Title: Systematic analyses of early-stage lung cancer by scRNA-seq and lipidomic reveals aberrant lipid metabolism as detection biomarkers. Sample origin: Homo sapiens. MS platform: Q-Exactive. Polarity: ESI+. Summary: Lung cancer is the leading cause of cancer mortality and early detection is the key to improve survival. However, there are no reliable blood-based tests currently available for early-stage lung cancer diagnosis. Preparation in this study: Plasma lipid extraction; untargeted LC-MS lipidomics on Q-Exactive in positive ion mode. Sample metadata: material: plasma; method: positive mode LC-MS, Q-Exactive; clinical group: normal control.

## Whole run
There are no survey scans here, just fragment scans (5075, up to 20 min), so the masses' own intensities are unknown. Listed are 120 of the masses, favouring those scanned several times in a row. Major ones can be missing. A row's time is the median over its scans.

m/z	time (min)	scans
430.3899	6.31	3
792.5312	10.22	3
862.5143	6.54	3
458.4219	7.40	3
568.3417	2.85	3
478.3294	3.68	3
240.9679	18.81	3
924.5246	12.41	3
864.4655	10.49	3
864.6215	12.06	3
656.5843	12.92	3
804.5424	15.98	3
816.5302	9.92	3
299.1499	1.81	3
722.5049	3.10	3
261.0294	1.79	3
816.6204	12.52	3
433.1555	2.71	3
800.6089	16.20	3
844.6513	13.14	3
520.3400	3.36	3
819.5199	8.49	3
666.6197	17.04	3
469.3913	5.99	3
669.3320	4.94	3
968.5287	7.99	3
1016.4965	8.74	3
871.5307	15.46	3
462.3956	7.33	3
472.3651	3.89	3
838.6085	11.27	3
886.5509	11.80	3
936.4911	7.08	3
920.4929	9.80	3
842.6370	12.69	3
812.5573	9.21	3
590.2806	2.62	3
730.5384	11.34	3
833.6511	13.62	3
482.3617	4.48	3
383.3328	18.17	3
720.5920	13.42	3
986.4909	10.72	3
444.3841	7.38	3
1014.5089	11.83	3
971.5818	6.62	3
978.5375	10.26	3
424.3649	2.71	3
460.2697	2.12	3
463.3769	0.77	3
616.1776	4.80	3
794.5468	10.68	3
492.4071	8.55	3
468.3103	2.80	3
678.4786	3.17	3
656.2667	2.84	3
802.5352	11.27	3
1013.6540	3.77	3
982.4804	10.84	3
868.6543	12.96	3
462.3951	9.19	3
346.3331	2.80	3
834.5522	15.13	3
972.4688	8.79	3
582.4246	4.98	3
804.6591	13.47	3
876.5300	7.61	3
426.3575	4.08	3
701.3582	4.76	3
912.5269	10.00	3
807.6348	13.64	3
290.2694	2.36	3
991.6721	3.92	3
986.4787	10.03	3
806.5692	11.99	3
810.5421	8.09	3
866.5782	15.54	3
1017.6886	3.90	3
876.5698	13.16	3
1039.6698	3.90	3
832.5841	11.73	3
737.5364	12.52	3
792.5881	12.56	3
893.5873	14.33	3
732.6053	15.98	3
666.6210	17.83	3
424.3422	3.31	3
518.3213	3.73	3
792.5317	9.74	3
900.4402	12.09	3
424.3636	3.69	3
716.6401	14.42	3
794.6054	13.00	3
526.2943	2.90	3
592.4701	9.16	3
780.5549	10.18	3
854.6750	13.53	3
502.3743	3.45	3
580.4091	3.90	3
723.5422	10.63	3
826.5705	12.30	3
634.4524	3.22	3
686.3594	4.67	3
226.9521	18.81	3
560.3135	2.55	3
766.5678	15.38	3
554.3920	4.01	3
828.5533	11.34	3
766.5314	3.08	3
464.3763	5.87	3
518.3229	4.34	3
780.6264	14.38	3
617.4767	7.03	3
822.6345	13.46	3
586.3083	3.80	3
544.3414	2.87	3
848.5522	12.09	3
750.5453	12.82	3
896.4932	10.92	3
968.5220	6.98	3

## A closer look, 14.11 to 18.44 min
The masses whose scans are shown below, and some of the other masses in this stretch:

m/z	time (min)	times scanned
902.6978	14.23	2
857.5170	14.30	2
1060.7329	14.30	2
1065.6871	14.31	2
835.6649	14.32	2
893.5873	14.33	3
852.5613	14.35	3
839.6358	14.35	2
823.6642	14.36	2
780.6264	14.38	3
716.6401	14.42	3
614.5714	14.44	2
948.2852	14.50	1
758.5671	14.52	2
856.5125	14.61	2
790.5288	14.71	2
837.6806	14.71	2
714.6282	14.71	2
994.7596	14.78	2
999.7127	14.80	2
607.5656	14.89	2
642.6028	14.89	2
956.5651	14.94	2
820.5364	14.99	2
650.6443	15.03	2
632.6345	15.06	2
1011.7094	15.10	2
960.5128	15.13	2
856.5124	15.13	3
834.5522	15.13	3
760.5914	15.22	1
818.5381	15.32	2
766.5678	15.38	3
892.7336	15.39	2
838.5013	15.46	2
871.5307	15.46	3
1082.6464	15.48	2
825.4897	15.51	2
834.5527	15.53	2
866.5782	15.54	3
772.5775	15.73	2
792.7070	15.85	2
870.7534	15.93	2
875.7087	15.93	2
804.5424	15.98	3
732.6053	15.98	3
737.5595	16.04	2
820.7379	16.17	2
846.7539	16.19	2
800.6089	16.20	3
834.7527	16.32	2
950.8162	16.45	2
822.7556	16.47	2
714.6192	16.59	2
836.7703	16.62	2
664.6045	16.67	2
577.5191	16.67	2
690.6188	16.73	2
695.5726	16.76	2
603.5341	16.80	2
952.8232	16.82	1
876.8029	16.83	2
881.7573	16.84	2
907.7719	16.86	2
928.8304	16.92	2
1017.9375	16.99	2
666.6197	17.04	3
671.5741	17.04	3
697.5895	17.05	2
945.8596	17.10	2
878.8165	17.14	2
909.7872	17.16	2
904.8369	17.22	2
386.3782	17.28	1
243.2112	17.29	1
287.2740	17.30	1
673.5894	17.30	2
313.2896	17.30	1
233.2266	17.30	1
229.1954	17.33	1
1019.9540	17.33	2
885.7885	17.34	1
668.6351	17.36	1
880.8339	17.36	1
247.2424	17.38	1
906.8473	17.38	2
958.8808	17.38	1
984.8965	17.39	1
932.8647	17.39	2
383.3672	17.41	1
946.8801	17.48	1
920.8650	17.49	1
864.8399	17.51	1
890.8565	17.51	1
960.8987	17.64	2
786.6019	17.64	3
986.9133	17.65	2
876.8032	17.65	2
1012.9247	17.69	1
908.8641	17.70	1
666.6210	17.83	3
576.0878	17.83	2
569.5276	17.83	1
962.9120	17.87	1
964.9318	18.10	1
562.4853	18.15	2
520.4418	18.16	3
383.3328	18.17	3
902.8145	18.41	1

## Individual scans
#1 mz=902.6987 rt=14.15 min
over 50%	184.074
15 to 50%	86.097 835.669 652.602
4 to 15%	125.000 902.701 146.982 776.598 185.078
C54H97NO7P+; most likely C54H96NO7P as [M+H]+. No structure assigned. Estimated probability 0.86.
Annotated peaks: 86.097 = C5H12N+; 125.000 = C2H6O4P+; 184.074 = C5H15NO4P+; 776.598 = C46H83NO6P+; 835.669 = C50H92O7P+ (loss of C4H5N); 902.701 = C54H97NO7P+ (precursor)

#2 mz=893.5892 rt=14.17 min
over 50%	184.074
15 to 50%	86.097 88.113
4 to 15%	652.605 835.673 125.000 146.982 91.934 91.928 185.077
By mass alone: 88.113 C5H14N+, 86.097 C5H12N+.

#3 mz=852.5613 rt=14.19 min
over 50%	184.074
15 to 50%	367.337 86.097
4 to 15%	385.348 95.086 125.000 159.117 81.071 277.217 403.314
By mass alone: 95.086 C7H11+, 86.097 C5H12N+, 81.071 C6H9+.

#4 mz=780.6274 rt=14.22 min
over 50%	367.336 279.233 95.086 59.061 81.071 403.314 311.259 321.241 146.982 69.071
By mass alone: 95.086 C7H11+, 81.071 C6H9+, 69.071 C5H9+, 59.061 C2H7N2+.

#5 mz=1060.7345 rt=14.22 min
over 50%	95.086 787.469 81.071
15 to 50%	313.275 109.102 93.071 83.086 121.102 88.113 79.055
By mass alone: 121.102 C9H13+, 109.102 C8H13+, 95.086 C7H11+, 93.071 C7H9+, 88.113 C5H14N+, 83.086 C6H11+, 81.071 C6H9+, 79.055 C6H7+.

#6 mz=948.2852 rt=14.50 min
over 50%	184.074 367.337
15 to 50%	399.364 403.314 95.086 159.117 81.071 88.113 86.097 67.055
By mass alone: 159.117 C12H15+, 95.086 C7H11+, 88.113 C5H14N+, 86.097 C5H12N+, 81.071 C6H9+, 67.055 C5H7+.

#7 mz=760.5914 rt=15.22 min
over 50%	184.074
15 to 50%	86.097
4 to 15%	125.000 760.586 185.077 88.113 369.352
Likely the lipid PC 34:1 (C42H82NO8P, [M+H]+). Estimated probability 0.89.
Annotated peaks: 86.097 = C5H12N+; 88.113 = C5H14N+; 125.000 = C2H6O4P+; 184.074 = C5H15NO4P+; 369.352 = C27H45+; 760.586 = C42H83NO8P+ (precursor)

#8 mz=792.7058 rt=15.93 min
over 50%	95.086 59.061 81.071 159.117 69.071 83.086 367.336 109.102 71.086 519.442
The ion is C49H94NO6+. Estimated probability 0.99. Likely class: Glycerolipids.
Annotated peaks: 69.071 = C5H9+; 71.086 = C5H11+; 81.071 = C6H9+; 83.086 = C6H11+; 95.086 = C7H11+; 109.102 = C8H13+; 159.117 = C12H15+; 367.336 = C27H43+; 519.442 = C33H59O4+

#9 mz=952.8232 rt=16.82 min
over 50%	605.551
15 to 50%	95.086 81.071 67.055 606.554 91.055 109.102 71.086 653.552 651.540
By mass alone: 109.102 C8H13+, 95.086 C7H11+, 91.055 C7H7+, 81.071 C6H9+, 71.086 C5H11+, 67.055 C5H7+. Often a marker: 91.055 (benzyl or tropylium); isomers are possible.

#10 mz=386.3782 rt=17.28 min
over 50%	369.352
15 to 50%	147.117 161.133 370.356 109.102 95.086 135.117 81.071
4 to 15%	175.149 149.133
The ion is C27H48N+. Estimated probability 1.00. Likely class: Steroids and steroid derivatives.
Annotated peaks: 81.071 = C6H9+; 95.086 = C7H11+; 109.102 = C8H13+; 135.117 = C10H15+; 147.117 = C11H15+; 149.133 = C11H17+; 161.133 = C12H17+; 175.149 = C13H19+; 369.352 = C27H45+ (loss of NH3)

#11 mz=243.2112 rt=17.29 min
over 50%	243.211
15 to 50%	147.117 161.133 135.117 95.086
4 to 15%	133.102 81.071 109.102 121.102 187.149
The ion is C18H27+. Estimated probability 1.00.
Annotated peaks: 81.071 = C6H9+; 95.086 = C7H11+; 109.102 = C8H13+; 121.102 = C9H13+; 133.102 = C10H13+; 135.117 = C10H15+; 147.117 = C11H15+ (loss of C7H12); 161.133 = C12H17+ (loss of C6H10); 187.149 = C14H19+ (loss of C4H8); 243.211 = C18H27+ (precursor)

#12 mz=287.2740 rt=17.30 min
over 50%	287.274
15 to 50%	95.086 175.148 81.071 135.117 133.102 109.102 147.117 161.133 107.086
The ion is C21H35+. Estimated probability 0.99.
Annotated peaks: 81.071 = C6H9+; 95.086 = C7H11+; 107.086 = C8H11+; 109.102 = C8H13+; 133.102 = C10H13+; 135.117 = C10H15+; 147.117 = C11H15+; 161.133 = C12H17+; 175.148 = C13H19+; 287.274 = C21H35+ (precursor)

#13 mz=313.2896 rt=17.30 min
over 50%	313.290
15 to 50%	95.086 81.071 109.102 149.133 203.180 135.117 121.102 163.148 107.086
The ion is C23H37+. Estimated probability 0.90.
Annotated peaks: 81.071 = C6H9+; 95.086 = C7H11+; 107.086 = C8H11+; 109.102 = C8H13+; 121.102 = C9H13+; 135.117 = C10H15+; 149.133 = C11H17+; 163.148 = C12H19+; 203.180 = C15H23+; 313.290 = C23H37+ (precursor)

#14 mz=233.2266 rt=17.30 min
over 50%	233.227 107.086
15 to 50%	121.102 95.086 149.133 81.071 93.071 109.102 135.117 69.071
The ion is C17H29+. Estimated probability 1.00.
Possible structures for C17H30O [M+H-H2O]+ (probability): heptadeca-7,9,12-trien-6-ol, CCCCC=CCC=CC=CC(O)CCCCC, p=0.11; C=CCCCCCC(O)C=CC=CCCCCC (in silico), p=0.04; not listed, p=0.85
Annotated peaks: 69.071 = C5H9+; 81.071 = C6H9+; 93.071 = C7H9+; 95.086 = C7H11+; 107.086 = C8H11+; 109.102 = C8H13+; 121.102 = C9H13+; 135.117 = C10H15+ (loss of C7H14); 149.133 = C11H17+ (loss of C6H12); 233.227 = C17H29+ (precursor)

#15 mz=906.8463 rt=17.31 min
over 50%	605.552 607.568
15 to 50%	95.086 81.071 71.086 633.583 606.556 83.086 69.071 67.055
Ion formula probably C57H110NO6+. What was isolated is the M+2 isotope of that ion. Estimated probability 0.84.

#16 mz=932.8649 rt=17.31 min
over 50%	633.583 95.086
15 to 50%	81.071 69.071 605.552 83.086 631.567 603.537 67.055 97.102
triacylglycerol; TG 56:2; C59H110O6; [M+NH4]+.
Annotated peaks: 67.055 = C5H7+; 69.071 = C5H9+; 81.071 = C6H9+; 83.086 = C6H11+; 95.086 = C7H11+; 97.102 = C7H13+; 603.537 = C39H71O4+; 605.552 = C39H73O4+; 631.567 = C41H75O4+; 633.583 = C41H77O4+

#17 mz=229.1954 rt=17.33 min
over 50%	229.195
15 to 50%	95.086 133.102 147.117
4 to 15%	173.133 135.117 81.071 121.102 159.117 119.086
The ion is C17H25+. Estimated probability 0.99.
Annotated peaks: 81.071 = C6H9+; 95.086 = C7H11+; 119.086 = C9H11+; 121.102 = C9H13+; 133.102 = C10H13+ (loss of C7H12); 135.117 = C10H15+ (loss of C7H10); 147.117 = C11H15+ (loss of C6H10); 159.117 = C12H15+ (loss of C5H10); 173.133 = C13H17+ (loss of C4H8); 229.195 = C17H25+ (precursor)

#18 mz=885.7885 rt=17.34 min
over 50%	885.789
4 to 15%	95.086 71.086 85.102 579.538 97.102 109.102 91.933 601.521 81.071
C55H106NaO6+; most likely C55H106O6 as [M+Na]+. No structure assigned. Estimated probability 0.94. Likely class: Glycerolipids.
Annotated peaks: 71.086 = C5H11+; 81.071 = C6H9+; 85.102 = C6H13+; 95.086 = C7H11+; 97.102 = C7H13+; 109.102 = C8H13+; 601.521 = C37H70NaO4+; 885.789 = C55H106NaO6+ (precursor)

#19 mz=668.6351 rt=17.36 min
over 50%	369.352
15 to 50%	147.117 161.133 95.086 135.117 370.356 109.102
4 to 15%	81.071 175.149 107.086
Fragments are those of a cholesteryl ester. Mass fits CE 18:1, C45H78O2, as [M+NH4]+. Double-bond position and branching are not determined.
Annotated peaks: 81.071 = C6H9+; 95.086 = C7H11+; 107.086 = C8H11+; 109.102 = C8H13+; 135.117 = C10H15+; 147.117 = C11H15+; 161.133 = C12H17+; 175.149 = C13H19+; 369.352 = C27H45+

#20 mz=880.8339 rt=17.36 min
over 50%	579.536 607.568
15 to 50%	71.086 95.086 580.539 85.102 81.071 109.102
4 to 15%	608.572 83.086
Comes out with scan 18, and the two masses fit one molecule, C55H106O6, as [M+Na]+ there and [M+NH4]+ here. Lipid: TG 52:0 (C55H106O6, [M+NH4]+). Sum composition; the individual chains are not resolved.
Annotated peaks: 71.086 = C5H11+; 81.071 = C6H9+; 83.086 = C6H11+; 85.102 = C6H13+; 95.086 = C7H11+; 109.102 = C8H13+; 579.536 = C37H71O4+; 607.568 = C39H75O4+

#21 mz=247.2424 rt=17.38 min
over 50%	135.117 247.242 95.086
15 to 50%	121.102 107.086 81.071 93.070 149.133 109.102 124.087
The ion is C18H31+. Estimated probability 1.00.
Annotated peaks: 81.071 = C6H9+; 93.070 = C7H9+; 95.086 = C7H11+; 107.086 = C8H11+; 109.102 = C8H13+; 121.102 = C9H13+; 135.117 = C10H15+; 149.133 = C11H17+ (loss of C7H14); 247.242 = C18H31+ (precursor)

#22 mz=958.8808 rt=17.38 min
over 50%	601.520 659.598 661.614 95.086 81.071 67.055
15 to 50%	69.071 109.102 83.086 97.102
The ion is C61H116NO6+. Estimated probability 1.00. Likely class: Glycerolipids.
Annotated peaks: 67.055 = C5H7+; 69.071 = C5H9+; 81.071 = C6H9+; 83.086 = C6H11+; 95.086 = C7H11+; 97.102 = C7H13+; 109.102 = C8H13+; 601.520 = C39H69O4+; 659.598 = C43H79O4+; 661.614 = C43H81O4+

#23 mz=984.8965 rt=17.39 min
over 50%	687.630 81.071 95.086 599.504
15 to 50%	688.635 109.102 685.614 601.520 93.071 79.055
[M+NH4]+ of TG 60:4, C63H114O6 (rule-based lipid annotation).
Annotated peaks: 79.055 = C6H7+; 81.071 = C6H9+; 93.071 = C7H9+; 95.086 = C7H11+; 109.102 = C8H13+; 599.504 = C39H67O4+; 601.520 = C39H69O4+; 685.614 = C45H81O4+; 687.630 = C45H83O4+

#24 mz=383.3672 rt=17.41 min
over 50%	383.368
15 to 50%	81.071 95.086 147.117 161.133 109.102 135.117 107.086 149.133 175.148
The ion is C28H47+. Estimated probability 1.00. Likely class: Steroids and steroid derivatives.
Possible structures (probability): Campesterol, CC(C)C(C)CCC(C)C1CCC2C3CC=C4CC(O)CCC4(C)C3CCC12C as [M+H-H2O]+, p=0.26; 6alpha-hydroxycampestanol, CC(C)C(C)CCC(C)C1CCC2C3CC(O)C4CC(O)CCC4(C)C3CCC12C as [M+H-2H2O]+, p=0.04; not listed, p=0.70
Annotated peaks: 81.071 = C6H9+; 95.086 = C7H11+; 107.086 = C8H11+; 109.102 = C8H13+; 135.117 = C10H15+; 147.117 = C11H15+; 149.133 = C11H17+; 161.133 = C12H17+; 175.148 = C13H19+; 383.368 = C28H47+ (precursor)

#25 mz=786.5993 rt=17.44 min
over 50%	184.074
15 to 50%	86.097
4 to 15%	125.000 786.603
phosphatidylcholine; PC 36:2; C44H84NO8P; [M+H]+. Sum composition; the individual chains are not resolved.
Annotated peaks: 86.097 = C5H12N+; 125.000 = C2H6O4P+; 184.074 = C5H15NO4P+; 786.603 = C44H85NO8P+ (precursor)

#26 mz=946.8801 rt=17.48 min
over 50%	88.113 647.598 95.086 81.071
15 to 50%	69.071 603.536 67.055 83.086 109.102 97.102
The ion is C60H116NO6+. Estimated probability 0.95. Likely class: Glycerolipids.
Annotated peaks: 67.055 = C5H7+; 69.071 = C5H9+; 81.071 = C6H9+; 83.086 = C6H11+; 95.086 = C7H11+; 97.102 = C7H13+; 109.102 = C8H13+; 603.536 = C39H71O4+; 647.598 = C42H79O4+

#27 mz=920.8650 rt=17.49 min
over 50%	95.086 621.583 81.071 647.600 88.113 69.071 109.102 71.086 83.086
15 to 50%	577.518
The ion is C58H114NO6+. Estimated probability 0.99. Likely class: Glycerolipids.
Annotated peaks: 69.071 = C5H9+; 71.086 = C5H11+; 81.071 = C6H9+; 83.086 = C6H11+; 95.086 = C7H11+; 109.102 = C8H13+; 621.583 = C40H77O4+; 647.600 = C42H79O4+

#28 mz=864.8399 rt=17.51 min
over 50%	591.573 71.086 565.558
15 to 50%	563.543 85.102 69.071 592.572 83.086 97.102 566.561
The ion is C55H110NO5+. Estimated probability 0.99. Likely class: Glycerolipids.
Annotated peaks: 69.071 = C5H9+; 71.086 = C5H11+; 83.086 = C6H11+; 85.102 = C6H13+; 97.102 = C7H13+; 563.543 = C37H71O3+; 565.558 = C37H73O3+; 591.573 = C39H75O3+; 592.572 = C38H74NO3+

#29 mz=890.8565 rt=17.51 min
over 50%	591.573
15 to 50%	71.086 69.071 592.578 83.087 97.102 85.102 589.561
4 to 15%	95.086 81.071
Ion formula probably C57H112NO5+.
Annotated peaks: 69.071 = C5H9+; 71.086 = C5H11+; 81.071 = C6H9+; 83.087 = C6H11+; 85.102 = C6H13+; 95.086 = C7H11+; 97.102 = C7H13+; 589.561 = C39H73O3+; 591.573 = C39H75O3+

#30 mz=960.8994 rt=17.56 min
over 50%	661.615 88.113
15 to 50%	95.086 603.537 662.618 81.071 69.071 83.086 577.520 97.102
The ion is C61H118NO6+. Estimated probability 1.00. Likely class: Glycerolipids.
Annotated peaks: 69.071 = C5H9+; 81.071 = C6H9+; 83.086 = C6H11+; 95.086 = C7H11+; 97.102 = C7H13+; 577.520 = C37H69O4+; 603.537 = C39H71O4+; 661.615 = C43H81O4+

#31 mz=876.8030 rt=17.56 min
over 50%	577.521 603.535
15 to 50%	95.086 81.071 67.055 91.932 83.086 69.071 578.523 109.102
[M+NH4]+ of TG 52:2, C55H102O6 (rule-based lipid annotation).
Annotated peaks: 67.055 = C5H7+; 69.071 = C5H9+; 81.071 = C6H9+; 83.086 = C6H11+; 95.086 = C7H11+; 109.102 = C8H13+; 577.521 = C37H69O4+; 603.535 = C39H71O4+

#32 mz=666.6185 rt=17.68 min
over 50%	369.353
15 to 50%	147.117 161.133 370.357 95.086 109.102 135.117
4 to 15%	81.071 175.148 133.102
CE 18:2, C45H76O2, [M+NH4]+; cholesteryl ester by its class-specific fragments.
Annotated peaks: 81.071 = C6H9+; 95.086 = C7H11+; 109.102 = C8H13+; 133.102 = C10H13+; 135.117 = C10H15+; 147.117 = C11H15+; 161.133 = C12H17+; 175.148 = C13H19+; 369.353 = C27H45+

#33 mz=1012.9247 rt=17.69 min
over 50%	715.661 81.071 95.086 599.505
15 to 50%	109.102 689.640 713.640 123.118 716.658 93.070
The ion is C65H122NO6+. Estimated probability 0.99. Likely class: Glycerolipids.
Annotated peaks: 81.071 = C6H9+; 93.070 = C7H9+; 95.086 = C7H11+; 109.102 = C8H13+; 123.118 = C9H15+; 599.505 = C39H67O4+; 689.640 = C44H83NO4+•; 713.640 = C46H83NO4+•; 715.661 = C47H87O4+; 716.658 = C46H86NO4+

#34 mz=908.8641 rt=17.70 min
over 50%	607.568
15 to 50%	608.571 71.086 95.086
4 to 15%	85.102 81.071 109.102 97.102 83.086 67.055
triacylglycerol; TG 54:0; C57H110O6; [M+NH4]+. Sum composition; the individual chains are not resolved.
Annotated peaks: 67.055 = C5H7+; 71.086 = C5H11+; 81.071 = C6H9+; 83.086 = C6H11+; 85.102 = C6H13+; 95.086 = C7H11+; 97.102 = C7H13+; 109.102 = C8H13+; 607.568 = C39H75O4+

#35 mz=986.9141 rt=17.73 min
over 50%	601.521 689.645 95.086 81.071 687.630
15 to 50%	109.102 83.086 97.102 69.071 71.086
The ion is C63H120NO6+. Estimated probability 1.00. Likely class: Glycerolipids.
Annotated peaks: 69.071 = C5H9+; 71.086 = C5H11+; 81.071 = C6H9+; 83.086 = C6H11+; 95.086 = C7H11+; 97.102 = C7H13+; 109.102 = C8H13+; 601.521 = C39H69O4+; 687.630 = C45H83O4+; 689.645 = C45H85O4+

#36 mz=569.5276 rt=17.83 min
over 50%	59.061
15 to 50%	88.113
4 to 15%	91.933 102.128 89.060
The ion is C34H69N2O4+. Another ion of the same compound would help confirm this. Estimated probability 0.93.
Annotated peaks: 59.061 = C2H7N2+; 88.113 = C5H14N+; 102.128 = C6H16N+

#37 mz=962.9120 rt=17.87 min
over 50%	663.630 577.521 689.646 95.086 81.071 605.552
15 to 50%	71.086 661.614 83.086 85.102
The ion is C61H120NO6+. Estimated probability 1.00. Likely class: Glycerolipids.
Annotated peaks: 71.086 = C5H11+; 81.071 = C6H9+; 83.086 = C6H11+; 85.102 = C6H13+; 95.086 = C7H11+; 577.521 = C37H69O4+; 605.552 = C39H73O4+; 661.614 = C43H81O4+; 663.630 = C43H83O4+; 689.646 = C45H85O4+

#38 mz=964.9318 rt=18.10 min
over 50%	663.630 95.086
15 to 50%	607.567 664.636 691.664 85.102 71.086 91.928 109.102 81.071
[M+NH4]+ of TG 58:0, C61H118O6 (rule-based lipid annotation). Sum composition; the individual chains are not resolved.
Annotated peaks: 71.086 = C5H11+; 81.071 = C6H9+; 85.102 = C6H13+; 95.086 = C7H11+; 109.102 = C8H13+; 607.567 = C39H75O4+; 663.630 = C43H83O4+; 691.664 = C45H87O4+

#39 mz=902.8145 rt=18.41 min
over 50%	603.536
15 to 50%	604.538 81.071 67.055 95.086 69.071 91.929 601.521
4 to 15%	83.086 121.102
The ion is C57H108NO6+. Estimated probability 1.00. Likely class: Glycerolipids.
Annotated peaks: 67.055 = C5H7+; 69.071 = C5H9+; 81.071 = C6H9+; 83.086 = C6H11+; 95.086 = C7H11+; 121.102 = C9H13+; 601.521 = C39H69O4+; 603.536 = C39H71O4+

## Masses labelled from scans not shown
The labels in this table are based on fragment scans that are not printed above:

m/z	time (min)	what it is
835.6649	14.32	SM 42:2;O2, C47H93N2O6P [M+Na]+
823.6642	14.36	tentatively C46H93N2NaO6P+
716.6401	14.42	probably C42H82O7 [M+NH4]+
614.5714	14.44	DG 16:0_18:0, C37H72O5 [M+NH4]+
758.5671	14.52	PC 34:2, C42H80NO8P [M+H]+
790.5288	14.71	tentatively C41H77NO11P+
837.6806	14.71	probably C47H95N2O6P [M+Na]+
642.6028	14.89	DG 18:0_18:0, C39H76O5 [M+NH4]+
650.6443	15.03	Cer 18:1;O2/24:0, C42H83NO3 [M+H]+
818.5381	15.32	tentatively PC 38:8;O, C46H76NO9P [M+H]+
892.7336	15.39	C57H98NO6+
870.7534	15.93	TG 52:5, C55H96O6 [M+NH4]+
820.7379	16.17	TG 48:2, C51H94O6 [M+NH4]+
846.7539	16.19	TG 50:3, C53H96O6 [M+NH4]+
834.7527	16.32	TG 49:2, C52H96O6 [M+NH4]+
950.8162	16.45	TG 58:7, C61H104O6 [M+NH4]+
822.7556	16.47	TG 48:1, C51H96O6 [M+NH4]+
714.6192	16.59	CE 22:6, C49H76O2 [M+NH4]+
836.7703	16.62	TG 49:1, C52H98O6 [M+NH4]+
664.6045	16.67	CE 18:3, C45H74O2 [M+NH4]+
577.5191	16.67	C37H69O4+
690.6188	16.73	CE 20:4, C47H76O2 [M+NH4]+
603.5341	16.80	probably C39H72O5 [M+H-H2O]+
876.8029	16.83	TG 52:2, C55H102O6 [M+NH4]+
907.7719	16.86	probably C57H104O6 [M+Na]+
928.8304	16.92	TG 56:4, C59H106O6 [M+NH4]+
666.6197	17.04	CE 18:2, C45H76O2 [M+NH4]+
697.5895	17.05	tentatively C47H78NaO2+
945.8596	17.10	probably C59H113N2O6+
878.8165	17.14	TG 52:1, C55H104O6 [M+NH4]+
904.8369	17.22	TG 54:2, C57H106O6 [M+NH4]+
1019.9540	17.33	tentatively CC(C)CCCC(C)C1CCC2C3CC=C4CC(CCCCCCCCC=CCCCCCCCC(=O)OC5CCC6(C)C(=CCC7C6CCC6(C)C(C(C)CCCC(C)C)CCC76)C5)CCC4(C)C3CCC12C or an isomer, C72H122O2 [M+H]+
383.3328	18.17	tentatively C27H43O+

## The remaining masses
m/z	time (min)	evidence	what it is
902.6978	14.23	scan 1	probably C54H96NO7P [M+H]+
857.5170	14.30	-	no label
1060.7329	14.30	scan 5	no label
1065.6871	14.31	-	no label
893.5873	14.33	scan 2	no label
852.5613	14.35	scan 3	no label
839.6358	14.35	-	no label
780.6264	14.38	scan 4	no label
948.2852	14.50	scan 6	no label
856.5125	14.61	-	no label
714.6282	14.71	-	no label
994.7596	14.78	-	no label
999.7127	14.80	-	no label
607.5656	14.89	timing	probably [M+H-H2O]+ of the molecule that gives 642.6028 (DG 18:0_18:0)
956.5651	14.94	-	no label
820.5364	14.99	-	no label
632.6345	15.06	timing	probably [M+H-H2O]+ of the molecule that gives 650.6443 (Cer 18:1;O2/24:0)
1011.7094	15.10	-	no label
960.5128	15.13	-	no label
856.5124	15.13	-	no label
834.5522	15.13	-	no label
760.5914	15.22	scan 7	likely PC 34:1, C42H82NO8P [M+H]+
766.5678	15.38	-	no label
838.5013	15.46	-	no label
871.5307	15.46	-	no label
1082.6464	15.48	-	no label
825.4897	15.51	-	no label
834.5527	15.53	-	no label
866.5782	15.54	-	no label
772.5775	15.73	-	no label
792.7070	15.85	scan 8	C49H94NO6+
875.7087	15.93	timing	probably [M+Na]+ of the molecule that gives 870.7534 (TG 52:5)
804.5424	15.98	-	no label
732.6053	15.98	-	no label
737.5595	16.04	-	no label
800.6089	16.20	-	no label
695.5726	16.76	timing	probably [M+Na]+ of the molecule that gives 690.6188 (CE 20:4)
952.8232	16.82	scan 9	no label
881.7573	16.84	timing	probably [M+Na]+ of the molecule that gives 876.8029 (TG 52:2)
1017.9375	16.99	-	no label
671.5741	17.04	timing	probably [M+Na]+ of the molecule that gives 666.6197 (CE 18:2)
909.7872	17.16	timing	probably [M+Na]+ of the molecule that gives 904.8369 (TG 54:2)
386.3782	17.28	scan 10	C27H48N+
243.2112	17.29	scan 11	C18H27+
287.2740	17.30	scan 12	C21H35+
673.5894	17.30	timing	probably [M+Na]+ of the molecule that gives 668.6351 (CE 18:1)
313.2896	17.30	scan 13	C23H37+
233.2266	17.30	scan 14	C17H29+
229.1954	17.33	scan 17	C17H25+
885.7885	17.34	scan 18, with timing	probably [M+Na]+ of the molecule that gives 880.8339 (TG 52:0)
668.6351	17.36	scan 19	CE 18:1, C45H78O2 [M+NH4]+
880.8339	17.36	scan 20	TG 52:0, C55H106O6 [M+NH4]+
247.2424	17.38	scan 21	C18H31+
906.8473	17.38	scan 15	perhaps an isotope peak of C57H110NO6+
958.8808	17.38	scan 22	C61H116NO6+
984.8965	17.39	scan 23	TG 60:4, C63H114O6 [M+NH4]+
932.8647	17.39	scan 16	TG 56:2, C59H110O6 [M+NH4]+
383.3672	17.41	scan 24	C28H47+
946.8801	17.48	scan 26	C60H116NO6+
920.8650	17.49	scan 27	C58H114NO6+
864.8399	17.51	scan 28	C55H110NO5+
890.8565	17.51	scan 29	tentatively C57H112NO5+
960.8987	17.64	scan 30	C61H118NO6+
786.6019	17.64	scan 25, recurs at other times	PC 36:2, C44H84NO8P [M+H]+ (perhaps background, or a peak's tail)
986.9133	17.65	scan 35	C63H120NO6+
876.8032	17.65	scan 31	TG 52:2, C55H102O6 [M+NH4]+
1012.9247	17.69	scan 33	C65H122NO6+
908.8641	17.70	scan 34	TG 54:0, C57H110O6 [M+NH4]+
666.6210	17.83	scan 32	CE 18:2, C45H76O2 [M+NH4]+
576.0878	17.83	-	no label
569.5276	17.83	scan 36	probably C34H69N2O4+
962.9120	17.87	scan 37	C61H120NO6+
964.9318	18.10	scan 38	TG 58:0, C61H118O6 [M+NH4]+
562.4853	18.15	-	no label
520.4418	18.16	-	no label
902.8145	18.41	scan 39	C57H108NO6+

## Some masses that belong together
- At 14.89 min, 2 masses probably come from one molecule, DG 18:0_18:0 (C39H76O5): 642.6028 [M+NH4]+ and 607.5656 [M+H-H2O]+.
- At 15.03 min, 2 masses probably come from one molecule, Cer 18:1;O2/24:0 (C42H83NO3): 650.6443 [M+H]+ and 632.6345 [M+H-H2O]+.
- At 15.93 min, 2 masses probably come from one molecule, TG 52:5 (C55H96O6): 870.7534 [M+NH4]+ and 875.7087 [M+Na]+.
- At 16.73 min, 2 masses probably come from one molecule, CE 20:4 (C47H76O2): 690.6188 [M+NH4]+ and 695.5726 [M+Na]+.
- At 16.83 min, 2 masses probably come from one molecule, TG 52:2 (C55H102O6): 876.8029 [M+NH4]+ and 881.7573 [M+Na]+.
- At 17.04 min, 2 masses probably come from one molecule, CE 18:2 (C45H76O2): 666.6197 [M+NH4]+ and 671.5741 [M+Na]+.
- At 17.22 min, 2 masses probably come from one molecule, TG 54:2 (C57H106O6): 904.8369 [M+NH4]+ and 909.7872 [M+Na]+.
- At 17.36 min, 2 masses probably come from one molecule, CE 18:1 (C45H78O2): 668.6351 [M+NH4]+ and 673.5894 [M+Na]+.
- At 17.36 min, 2 masses probably come from one molecule, TG 52:0 (C55H106O6): 880.8339 [M+NH4]+ and 885.7885 [M+Na]+.